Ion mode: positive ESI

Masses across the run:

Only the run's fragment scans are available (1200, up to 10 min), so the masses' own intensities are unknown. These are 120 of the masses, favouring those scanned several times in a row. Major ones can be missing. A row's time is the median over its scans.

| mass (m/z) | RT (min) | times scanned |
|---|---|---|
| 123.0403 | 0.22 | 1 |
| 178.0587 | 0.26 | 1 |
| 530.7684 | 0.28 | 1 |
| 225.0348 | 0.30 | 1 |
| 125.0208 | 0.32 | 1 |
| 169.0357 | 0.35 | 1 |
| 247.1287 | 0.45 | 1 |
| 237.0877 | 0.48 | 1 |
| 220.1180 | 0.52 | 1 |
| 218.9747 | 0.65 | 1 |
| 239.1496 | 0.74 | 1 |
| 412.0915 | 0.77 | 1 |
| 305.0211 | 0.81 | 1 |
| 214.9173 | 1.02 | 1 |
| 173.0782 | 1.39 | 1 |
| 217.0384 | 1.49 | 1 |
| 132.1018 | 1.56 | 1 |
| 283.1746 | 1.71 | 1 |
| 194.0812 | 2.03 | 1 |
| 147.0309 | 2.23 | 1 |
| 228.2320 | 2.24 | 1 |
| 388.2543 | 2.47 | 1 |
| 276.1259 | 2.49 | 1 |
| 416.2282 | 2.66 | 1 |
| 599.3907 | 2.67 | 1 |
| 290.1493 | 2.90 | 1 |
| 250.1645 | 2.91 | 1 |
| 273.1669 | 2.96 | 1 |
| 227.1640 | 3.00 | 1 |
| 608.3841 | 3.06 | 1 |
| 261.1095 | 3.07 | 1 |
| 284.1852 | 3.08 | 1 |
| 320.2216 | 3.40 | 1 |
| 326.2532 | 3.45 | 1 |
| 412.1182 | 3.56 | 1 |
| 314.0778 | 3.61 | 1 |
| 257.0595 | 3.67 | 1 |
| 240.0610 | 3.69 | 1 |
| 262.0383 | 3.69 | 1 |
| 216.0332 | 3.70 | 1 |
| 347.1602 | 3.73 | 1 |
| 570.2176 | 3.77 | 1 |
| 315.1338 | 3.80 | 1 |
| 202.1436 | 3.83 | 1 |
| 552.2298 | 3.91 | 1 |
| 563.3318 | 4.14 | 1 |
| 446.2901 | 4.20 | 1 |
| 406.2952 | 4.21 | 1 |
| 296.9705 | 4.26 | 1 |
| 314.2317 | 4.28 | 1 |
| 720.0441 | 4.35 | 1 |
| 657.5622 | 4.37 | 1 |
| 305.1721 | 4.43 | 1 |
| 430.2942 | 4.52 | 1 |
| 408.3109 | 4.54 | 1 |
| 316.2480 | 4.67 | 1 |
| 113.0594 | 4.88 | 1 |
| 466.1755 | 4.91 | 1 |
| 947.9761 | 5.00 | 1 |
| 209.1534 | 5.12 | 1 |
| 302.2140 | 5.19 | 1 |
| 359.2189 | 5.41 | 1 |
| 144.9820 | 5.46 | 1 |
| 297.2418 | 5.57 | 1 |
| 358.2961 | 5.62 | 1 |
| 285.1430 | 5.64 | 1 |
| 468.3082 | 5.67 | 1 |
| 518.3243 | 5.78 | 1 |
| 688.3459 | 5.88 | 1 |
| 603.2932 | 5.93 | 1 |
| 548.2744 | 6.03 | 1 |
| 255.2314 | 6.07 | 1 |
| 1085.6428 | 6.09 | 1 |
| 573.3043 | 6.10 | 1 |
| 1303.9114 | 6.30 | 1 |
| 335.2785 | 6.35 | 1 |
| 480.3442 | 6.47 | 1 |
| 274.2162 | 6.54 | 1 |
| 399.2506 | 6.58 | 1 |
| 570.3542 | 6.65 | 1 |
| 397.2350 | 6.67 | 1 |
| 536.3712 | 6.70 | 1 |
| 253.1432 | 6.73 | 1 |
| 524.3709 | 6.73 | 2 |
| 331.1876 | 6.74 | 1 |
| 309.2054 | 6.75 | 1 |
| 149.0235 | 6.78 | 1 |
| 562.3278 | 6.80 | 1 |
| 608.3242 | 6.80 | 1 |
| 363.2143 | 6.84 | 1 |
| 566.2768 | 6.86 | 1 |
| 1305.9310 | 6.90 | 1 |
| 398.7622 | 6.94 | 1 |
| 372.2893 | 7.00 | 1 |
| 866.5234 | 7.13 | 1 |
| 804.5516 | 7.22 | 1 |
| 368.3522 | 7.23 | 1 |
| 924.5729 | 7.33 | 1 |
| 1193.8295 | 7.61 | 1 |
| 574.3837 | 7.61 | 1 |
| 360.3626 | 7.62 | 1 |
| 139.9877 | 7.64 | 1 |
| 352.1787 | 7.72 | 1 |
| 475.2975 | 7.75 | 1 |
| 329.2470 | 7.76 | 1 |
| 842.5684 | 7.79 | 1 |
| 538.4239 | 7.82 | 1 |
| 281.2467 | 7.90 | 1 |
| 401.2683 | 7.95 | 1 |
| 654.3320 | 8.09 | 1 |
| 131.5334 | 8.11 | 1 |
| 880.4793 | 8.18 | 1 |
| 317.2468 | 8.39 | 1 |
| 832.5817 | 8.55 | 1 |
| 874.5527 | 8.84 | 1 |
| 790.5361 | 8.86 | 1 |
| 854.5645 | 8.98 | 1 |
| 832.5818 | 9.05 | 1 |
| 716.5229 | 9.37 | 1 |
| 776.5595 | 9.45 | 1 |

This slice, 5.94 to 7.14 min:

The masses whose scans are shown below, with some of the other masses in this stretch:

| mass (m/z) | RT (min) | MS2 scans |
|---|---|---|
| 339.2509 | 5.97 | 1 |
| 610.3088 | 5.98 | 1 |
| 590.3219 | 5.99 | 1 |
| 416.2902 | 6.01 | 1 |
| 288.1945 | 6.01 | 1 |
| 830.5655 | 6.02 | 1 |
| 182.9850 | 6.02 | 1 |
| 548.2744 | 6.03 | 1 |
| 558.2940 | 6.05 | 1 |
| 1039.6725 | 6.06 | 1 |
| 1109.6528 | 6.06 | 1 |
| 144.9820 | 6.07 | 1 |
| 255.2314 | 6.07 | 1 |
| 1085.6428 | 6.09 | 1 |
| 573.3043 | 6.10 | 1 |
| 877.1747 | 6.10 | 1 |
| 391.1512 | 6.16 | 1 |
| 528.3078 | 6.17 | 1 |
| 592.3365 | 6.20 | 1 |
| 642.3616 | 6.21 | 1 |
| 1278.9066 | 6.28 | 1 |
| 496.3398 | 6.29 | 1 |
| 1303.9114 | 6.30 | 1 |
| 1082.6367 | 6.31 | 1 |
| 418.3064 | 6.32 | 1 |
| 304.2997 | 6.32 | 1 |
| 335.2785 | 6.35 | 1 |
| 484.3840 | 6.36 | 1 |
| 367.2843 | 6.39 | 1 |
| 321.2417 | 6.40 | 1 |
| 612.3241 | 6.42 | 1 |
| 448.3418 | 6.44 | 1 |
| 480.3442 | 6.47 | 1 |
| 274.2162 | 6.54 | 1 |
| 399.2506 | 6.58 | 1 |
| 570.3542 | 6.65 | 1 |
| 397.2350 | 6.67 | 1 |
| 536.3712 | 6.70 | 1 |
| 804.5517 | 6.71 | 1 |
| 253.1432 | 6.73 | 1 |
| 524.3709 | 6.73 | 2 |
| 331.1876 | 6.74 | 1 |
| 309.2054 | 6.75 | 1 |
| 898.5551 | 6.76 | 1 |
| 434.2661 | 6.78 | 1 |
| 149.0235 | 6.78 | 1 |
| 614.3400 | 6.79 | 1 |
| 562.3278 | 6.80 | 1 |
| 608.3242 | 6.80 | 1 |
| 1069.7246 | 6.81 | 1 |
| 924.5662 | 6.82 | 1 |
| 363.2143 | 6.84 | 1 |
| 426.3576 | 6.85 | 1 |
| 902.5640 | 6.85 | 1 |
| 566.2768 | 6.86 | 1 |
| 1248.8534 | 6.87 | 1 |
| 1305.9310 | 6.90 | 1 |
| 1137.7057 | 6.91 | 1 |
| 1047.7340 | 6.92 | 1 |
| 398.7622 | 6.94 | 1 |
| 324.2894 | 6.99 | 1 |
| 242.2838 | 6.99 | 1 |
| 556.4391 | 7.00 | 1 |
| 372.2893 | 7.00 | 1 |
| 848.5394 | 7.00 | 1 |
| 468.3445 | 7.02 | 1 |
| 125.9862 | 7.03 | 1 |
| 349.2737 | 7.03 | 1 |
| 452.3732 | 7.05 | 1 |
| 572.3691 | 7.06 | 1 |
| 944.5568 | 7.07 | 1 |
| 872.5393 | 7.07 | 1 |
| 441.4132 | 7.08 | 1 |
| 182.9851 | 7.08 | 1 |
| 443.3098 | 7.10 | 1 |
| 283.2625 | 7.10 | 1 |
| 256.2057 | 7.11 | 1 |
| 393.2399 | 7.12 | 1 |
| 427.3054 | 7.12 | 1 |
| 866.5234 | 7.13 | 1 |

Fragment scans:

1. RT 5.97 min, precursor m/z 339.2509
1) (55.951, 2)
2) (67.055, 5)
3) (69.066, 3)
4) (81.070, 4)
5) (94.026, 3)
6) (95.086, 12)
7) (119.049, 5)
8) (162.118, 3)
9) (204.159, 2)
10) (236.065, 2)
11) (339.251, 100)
[M+Na]+ of C18H36O4; a weak lead is 9,10-Dihydroxystearic acid, CCCCCCCCC(O)C(O)CCCCCCCC(=O)O or something close to it. Estimated probability 0.55.

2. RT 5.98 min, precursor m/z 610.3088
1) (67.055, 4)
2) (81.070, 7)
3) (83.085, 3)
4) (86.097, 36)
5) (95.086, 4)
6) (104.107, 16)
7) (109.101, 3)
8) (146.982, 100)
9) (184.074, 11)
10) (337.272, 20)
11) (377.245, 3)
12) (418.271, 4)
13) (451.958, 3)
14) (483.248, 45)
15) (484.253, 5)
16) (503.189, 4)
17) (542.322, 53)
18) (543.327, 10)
By mass alone: 104.107 C5H14NO+, 86.097 C5H12N+, 81.070 C6H9+. Possible markers: 104.107 (choline).

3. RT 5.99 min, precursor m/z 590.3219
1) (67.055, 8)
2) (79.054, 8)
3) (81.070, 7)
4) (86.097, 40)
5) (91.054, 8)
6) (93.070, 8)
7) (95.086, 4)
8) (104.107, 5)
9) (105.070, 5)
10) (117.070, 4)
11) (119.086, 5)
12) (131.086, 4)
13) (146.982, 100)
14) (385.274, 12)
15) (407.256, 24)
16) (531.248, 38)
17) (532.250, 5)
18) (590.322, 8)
Tentatively the lipid LPC 22:6 (C30H50NO7P, [M+Na]+). Estimated probability 0.60.

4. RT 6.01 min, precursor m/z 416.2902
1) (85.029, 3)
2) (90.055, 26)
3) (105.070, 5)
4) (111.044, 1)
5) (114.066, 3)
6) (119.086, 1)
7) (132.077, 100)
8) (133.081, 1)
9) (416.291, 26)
Candidate ion formulas, none certain: C24H38N3O3+ 0.81. If right, neutral C24H37N3O3, [M+H]+. By mass alone: 90.055 C3H8NO2+.

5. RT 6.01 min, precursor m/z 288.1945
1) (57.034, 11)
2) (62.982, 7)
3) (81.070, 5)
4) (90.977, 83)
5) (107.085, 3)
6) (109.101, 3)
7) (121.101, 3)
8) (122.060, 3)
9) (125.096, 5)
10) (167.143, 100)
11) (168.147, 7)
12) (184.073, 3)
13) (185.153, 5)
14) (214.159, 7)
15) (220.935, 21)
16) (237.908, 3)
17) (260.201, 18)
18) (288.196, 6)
Ion formula probably C18H26NO2+. Estimated probability 0.80.

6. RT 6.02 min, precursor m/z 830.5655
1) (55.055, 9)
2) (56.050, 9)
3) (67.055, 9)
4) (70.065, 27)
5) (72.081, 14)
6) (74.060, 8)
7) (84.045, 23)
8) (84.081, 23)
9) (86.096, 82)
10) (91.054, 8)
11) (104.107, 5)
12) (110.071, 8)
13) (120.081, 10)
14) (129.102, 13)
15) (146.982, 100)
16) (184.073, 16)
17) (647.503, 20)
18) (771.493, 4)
Ion formula probably C46H82NNaO8P+. Estimated probability 0.75. Likely class: Glycerophospholipids.

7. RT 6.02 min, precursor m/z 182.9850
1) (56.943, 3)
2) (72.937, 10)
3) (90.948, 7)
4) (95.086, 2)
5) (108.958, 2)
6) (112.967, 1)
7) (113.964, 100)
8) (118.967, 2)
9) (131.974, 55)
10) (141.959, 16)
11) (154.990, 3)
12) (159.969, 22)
Reads as inorganic or metal-containing ion. Estimated probability 0.80.

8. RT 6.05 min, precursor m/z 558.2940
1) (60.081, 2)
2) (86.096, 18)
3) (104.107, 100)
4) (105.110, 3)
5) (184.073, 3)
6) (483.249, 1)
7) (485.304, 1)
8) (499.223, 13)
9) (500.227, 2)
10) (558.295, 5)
Peaks explained: 499.223 C23H41KO7P+, 104.107 C5H14NO+, 86.096 C5H12N+. Tentatively the lipid LPC 18:2 (C26H50NO7P, [M+K]+). Estimated probability 0.58.

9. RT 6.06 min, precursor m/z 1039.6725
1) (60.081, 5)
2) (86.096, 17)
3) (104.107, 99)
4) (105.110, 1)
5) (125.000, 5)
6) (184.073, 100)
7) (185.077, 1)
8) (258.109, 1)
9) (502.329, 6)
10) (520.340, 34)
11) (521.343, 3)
Appears at about the same time as scan 8, and the two masses fit one molecule, C26H50NO7P, as [M+K]+ there and [2M+H]+ here. So this ion is probably C52H101N2O14P2+.

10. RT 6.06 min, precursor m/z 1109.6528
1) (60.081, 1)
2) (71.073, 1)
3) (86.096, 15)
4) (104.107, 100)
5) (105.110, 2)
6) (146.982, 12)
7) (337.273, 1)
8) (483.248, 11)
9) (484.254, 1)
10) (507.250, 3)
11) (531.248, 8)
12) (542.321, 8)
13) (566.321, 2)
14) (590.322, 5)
Fragment formulas: 146.982 C2H5NaO4P+, 104.107 C5H14NO+, 86.096 C5H12N+. Ion formula probably C56H100N2NaO14P2+. Estimated probability 0.64.

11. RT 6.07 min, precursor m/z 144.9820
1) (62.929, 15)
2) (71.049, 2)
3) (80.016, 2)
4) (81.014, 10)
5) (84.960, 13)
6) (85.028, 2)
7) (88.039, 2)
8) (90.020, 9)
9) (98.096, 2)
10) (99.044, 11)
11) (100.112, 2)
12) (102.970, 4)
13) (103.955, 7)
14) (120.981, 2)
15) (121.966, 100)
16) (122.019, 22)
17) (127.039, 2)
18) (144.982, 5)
Reads as inorganic or metal-containing ion. Estimated probability 0.80.

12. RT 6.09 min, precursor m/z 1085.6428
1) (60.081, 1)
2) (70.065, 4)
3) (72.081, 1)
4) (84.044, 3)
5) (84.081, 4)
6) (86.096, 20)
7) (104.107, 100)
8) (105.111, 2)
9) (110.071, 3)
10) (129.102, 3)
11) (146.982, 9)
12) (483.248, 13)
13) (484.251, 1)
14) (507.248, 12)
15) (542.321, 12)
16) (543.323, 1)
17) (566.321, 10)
By mass alone: 104.107 C5H14NO+, 86.096 C5H12N+. Possible markers: 104.107 (choline), 86.096 (leucine or isoleucine immonium).

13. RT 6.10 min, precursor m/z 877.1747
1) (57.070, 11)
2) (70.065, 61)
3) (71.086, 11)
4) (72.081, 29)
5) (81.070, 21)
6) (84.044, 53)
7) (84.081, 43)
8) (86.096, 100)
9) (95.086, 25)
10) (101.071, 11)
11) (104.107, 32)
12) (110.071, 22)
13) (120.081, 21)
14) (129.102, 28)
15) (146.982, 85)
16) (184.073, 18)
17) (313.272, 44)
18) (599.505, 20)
Ion formula probably C42H36Cl2N6NaO10+. Estimated probability 0.55.

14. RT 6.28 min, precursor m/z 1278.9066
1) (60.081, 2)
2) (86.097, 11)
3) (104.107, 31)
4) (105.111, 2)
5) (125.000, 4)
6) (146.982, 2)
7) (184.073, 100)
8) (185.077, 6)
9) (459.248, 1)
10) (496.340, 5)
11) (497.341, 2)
By mass alone: 104.107 C5H14NO+, 86.097 C5H12N+. Possible markers: 104.107 (choline).

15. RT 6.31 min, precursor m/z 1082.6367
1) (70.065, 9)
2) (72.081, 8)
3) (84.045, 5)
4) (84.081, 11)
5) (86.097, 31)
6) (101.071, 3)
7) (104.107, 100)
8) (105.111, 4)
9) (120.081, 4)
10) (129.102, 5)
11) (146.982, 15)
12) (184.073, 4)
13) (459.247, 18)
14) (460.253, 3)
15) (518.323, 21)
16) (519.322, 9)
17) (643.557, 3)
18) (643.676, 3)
By mass alone: 104.107 C5H14NO+, 86.097 C5H12N+, 84.081 C5H10N+, 72.081 C4H10N+, 70.065 C4H8N+. Possible markers: 104.107 (choline).

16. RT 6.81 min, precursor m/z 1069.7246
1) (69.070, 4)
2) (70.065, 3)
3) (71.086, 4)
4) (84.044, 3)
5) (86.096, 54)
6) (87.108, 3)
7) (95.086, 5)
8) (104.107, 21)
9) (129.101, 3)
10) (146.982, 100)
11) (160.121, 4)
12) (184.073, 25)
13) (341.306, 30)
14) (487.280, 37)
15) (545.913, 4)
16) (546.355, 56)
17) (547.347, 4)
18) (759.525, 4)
By mass alone: 104.107 C5H14NO+, 95.086 C7H11+, 86.096 C5H12N+. Possible markers: 104.107 (choline).

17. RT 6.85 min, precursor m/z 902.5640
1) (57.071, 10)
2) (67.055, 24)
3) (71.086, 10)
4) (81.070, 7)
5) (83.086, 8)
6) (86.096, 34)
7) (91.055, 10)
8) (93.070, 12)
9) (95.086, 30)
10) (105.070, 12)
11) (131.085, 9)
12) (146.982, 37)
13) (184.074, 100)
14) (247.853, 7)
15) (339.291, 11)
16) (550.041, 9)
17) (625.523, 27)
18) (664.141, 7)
By mass alone: 105.070 C8H9+, 95.086 C7H11+, 93.070 C7H9+, 86.096 C5H12N+, 67.055 C5H7+.

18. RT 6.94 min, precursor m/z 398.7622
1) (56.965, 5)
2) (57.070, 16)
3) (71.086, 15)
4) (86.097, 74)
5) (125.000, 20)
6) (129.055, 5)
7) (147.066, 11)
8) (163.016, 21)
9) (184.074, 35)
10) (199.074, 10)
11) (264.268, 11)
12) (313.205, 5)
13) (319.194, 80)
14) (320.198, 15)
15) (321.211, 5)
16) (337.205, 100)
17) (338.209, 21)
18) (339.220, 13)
By mass alone: 129.055 C6H9O3+, 86.097 C5H12N+, 71.086 C5H11+, 57.070 C4H9+.

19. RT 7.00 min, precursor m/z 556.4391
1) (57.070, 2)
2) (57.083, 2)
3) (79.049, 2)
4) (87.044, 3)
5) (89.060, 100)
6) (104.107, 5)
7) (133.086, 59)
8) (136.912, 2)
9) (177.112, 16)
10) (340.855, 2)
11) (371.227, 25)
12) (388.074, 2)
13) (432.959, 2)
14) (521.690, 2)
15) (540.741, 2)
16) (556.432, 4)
Likely Octaethylene glycol monododecyl ether, CCCCCCCCCCCCOCCOCCOCCOCCOCCOCCOCCOCCO or a close isomer (C28H58O9, [M+NH4]+). Estimated probability 0.74. Likely class: Organooxygen compounds.

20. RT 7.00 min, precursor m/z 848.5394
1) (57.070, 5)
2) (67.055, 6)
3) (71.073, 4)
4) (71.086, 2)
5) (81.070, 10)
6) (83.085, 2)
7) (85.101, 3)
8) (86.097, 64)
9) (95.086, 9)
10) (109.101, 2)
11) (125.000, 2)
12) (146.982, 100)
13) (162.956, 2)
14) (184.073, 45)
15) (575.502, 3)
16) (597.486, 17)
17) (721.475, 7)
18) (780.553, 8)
By mass alone: 95.086 C7H11+, 86.097 C5H12N+, 81.070 C6H9+, 67.055 C5H7+.

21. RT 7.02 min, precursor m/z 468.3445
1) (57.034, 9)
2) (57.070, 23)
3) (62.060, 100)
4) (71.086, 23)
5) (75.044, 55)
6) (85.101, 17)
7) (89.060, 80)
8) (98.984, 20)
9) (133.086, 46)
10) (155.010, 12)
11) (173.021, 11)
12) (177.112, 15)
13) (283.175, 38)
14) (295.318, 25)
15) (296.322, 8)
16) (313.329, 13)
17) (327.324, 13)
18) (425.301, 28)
Tentatively the lipid LPE O-18:0 (C23H50NO6P, [M+H]+). Estimated probability 0.58.

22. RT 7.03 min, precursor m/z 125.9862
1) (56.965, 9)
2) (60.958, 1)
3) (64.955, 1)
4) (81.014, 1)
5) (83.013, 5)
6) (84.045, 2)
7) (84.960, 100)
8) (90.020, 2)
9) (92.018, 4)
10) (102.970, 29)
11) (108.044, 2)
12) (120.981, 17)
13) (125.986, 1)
Reads as calcium adduct ion (CaC3H4NO2+). Estimated probability 0.65.

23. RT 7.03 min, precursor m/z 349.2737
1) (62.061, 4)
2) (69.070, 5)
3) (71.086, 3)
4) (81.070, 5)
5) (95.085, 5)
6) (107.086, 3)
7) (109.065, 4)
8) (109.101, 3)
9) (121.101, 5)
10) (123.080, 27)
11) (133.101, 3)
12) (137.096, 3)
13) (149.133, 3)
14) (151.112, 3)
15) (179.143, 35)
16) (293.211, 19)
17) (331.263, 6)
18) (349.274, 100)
Likely formula C22H36O3 ([M+H]+, ion C22H37O3+). Estimated probability 0.76.
Chance of each structure for C22H36O3 [M+H]+:
12,15-Epoxy-13,14-dimethyleicosa-10,12,14-trienoic acid, CCCCCc1oc(C=CCCCCCCCCC(=O)O)c(C)c1C, p=0.21
none of these, p=0.79

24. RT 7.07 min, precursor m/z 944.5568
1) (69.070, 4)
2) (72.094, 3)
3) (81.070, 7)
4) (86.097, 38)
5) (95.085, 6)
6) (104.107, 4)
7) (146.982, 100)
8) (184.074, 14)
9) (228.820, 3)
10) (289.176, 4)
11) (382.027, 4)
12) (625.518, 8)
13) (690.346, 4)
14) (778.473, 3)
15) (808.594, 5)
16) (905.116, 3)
By mass alone: 95.085 C7H11+, 86.097 C5H12N+, 81.070 C6H9+.

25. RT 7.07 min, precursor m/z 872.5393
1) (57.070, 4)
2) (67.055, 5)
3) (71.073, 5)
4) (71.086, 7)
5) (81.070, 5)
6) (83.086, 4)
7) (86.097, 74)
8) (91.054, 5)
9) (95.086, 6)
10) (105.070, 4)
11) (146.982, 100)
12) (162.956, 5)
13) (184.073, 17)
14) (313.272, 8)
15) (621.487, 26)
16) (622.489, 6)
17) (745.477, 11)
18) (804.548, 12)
By mass alone: 95.086 C7H11+, 86.097 C5H12N+, 81.070 C6H9+, 71.086 C5H11+, 67.055 C5H7+.

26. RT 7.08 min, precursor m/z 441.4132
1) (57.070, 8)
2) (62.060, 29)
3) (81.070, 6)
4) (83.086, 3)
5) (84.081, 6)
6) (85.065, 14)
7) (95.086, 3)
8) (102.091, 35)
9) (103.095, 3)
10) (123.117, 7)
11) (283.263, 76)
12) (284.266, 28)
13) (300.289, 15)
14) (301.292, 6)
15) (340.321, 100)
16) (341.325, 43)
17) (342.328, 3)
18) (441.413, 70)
Likely formula C27H53NO3 ([M+H]+, ion C27H54NO3+). The selected precursor is its M+1 isotope peak. Estimated probability 0.75.

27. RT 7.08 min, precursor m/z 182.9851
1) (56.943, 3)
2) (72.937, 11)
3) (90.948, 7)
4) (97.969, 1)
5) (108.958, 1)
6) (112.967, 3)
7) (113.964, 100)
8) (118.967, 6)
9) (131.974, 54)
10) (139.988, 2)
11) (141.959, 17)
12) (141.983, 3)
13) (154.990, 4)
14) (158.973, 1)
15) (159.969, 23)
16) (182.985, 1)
Reads as inorganic or metal-containing ion. Estimated probability 0.80.

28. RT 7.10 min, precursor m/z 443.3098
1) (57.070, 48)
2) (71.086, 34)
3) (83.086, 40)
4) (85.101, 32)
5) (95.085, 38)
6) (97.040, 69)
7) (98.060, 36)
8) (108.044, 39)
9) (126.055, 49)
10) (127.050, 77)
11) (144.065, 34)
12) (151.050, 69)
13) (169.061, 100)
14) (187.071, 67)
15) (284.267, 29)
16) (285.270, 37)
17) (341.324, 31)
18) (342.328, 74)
Ion formula probably C23H43N2O6+. Estimated probability 0.51.

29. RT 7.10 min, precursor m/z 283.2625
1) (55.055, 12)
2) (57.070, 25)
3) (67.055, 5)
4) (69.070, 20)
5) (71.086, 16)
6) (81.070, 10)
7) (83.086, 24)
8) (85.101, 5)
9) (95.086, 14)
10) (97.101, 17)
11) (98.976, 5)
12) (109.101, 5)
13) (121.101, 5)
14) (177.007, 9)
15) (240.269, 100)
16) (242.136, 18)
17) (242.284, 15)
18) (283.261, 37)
Fragments: 97.101 C7H13+, 95.086 C7H11+, 83.086 C6H11+, 71.086 C5H11+, 69.070 C5H9+, 57.070 C4H9+. The ion is C18H35O2+. Estimated probability 0.93.

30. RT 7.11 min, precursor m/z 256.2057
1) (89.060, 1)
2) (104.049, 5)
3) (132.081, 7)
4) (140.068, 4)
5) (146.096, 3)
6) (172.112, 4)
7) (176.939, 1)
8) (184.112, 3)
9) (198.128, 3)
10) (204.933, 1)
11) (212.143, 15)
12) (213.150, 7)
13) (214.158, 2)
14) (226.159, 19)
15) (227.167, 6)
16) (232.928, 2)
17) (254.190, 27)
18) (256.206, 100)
Ion formula probably C18H26N+. Estimated probability 0.89.

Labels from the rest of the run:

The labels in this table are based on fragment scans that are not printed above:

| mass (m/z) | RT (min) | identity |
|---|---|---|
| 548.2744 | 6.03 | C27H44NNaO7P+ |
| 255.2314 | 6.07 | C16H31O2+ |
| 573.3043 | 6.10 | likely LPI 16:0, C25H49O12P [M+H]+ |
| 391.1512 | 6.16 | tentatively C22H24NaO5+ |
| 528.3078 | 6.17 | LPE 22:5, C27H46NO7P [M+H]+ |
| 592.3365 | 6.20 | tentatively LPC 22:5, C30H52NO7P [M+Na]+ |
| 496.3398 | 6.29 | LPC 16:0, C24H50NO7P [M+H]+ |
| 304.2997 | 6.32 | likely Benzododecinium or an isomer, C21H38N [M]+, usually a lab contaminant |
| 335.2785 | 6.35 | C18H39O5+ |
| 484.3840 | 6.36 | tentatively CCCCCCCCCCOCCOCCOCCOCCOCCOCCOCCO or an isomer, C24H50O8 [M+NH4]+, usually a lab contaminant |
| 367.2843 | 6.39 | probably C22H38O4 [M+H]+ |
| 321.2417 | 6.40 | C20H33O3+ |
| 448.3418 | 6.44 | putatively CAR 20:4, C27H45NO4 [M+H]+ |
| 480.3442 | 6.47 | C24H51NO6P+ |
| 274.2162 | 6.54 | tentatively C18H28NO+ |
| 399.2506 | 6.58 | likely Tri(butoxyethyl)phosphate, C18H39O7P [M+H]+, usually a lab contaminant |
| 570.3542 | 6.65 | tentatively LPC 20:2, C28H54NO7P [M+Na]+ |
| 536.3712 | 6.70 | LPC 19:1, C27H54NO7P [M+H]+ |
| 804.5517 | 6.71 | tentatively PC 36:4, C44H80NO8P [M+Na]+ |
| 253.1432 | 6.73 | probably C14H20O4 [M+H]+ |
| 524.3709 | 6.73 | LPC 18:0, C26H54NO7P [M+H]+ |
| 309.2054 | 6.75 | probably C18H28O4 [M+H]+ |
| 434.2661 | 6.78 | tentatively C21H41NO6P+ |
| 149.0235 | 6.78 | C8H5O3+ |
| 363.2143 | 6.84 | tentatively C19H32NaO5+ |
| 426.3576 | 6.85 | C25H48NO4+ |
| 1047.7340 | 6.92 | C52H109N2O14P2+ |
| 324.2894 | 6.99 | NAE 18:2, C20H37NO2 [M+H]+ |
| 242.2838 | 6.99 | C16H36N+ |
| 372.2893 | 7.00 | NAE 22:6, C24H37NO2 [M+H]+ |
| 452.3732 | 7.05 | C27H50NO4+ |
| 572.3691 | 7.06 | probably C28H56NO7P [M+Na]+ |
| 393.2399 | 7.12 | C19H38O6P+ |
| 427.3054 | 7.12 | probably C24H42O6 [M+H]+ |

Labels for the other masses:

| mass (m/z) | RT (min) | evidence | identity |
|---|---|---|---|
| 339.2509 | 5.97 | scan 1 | tentatively 9,10-Dihydroxystearic acid or an isomer, C18H36O4 [M+Na]+ |
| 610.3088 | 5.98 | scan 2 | unassigned |
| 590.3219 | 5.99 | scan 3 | tentatively LPC 22:6, C30H50NO7P [M+Na]+ |
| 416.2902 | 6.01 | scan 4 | unassigned |
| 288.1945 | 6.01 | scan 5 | tentatively C18H26NO2+ |
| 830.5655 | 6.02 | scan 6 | tentatively C46H82NNaO8P+ |
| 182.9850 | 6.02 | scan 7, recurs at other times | probably an inorganic or metal-containing ion (perhaps background, or a peak's tail) |
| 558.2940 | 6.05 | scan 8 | tentatively LPC 18:2, C26H50NO7P [M+K]+ |
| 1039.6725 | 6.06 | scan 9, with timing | probably [2M+H]+ of the molecule that gives 558.2940 (tentatively LPC 18:2) |
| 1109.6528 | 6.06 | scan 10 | tentatively C56H100N2NaO14P2+ |
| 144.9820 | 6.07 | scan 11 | probably an inorganic or metal-containing ion |
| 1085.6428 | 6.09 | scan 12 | unassigned |
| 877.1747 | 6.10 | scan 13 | tentatively C42H36Cl2N6NaO10+ |
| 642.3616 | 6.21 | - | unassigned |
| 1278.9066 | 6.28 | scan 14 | unassigned |
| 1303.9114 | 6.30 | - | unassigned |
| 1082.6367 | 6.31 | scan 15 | unassigned |
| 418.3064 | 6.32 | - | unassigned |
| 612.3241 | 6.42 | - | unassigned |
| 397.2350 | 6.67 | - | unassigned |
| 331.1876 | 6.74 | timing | probably [M+Na]+ of the molecule that gives 309.2054 (C18H28O4) |
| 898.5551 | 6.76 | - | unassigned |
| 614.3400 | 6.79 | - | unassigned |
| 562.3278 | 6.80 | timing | probably [M+K]+ of the molecule that gives 524.3709 (LPC 18:0) |
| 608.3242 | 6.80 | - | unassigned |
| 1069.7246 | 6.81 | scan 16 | unassigned |
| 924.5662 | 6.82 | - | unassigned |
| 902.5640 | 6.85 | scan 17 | unassigned |
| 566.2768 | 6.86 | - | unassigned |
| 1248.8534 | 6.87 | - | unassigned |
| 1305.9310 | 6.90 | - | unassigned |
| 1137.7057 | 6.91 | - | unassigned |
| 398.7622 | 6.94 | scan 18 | unassigned |
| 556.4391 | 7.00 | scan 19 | likely Octaethylene glycol monododecyl ether or an isomer, C28H58O9 [M+NH4]+, usually a lab contaminant |
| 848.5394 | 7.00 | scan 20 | unassigned |
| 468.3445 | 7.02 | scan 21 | tentatively LPE O-18:0, C23H50NO6P [M+H]+ |
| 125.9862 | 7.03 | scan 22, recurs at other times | probably a calcium adduct ion (perhaps background, or a peak's tail) |
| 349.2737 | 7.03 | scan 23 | probably C22H36O3 [M+H]+ |
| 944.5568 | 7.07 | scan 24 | unassigned |
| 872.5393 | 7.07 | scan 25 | unassigned |
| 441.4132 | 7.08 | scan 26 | perhaps an isotope peak of C27H54NO3+ |
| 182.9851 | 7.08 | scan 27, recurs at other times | probably an inorganic or metal-containing ion (perhaps background, or a peak's tail) |
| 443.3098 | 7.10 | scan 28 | tentatively C23H43N2O6+ |
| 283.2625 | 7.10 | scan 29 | C18H35O2+ |
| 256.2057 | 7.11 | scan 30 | tentatively C18H26N+ |
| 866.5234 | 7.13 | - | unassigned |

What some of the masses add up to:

- At 6.05 min, 2 masses probably come from one molecule, tentatively LPC 18:2 (C26H50NO7P): 558.2940 [M+K]+ and 1039.6725 [2M+H]+.
- At 6.73 min, 2 masses probably come from one molecule, LPC 18:0 (C26H54NO7P): 524.3709 [M+H]+ and 562.3278 [M+K]+.
- At 6.75 min, 2 masses probably come from one molecule, C18H28O4: 309.2054 [M+H]+ and 331.1876 [M+Na]+.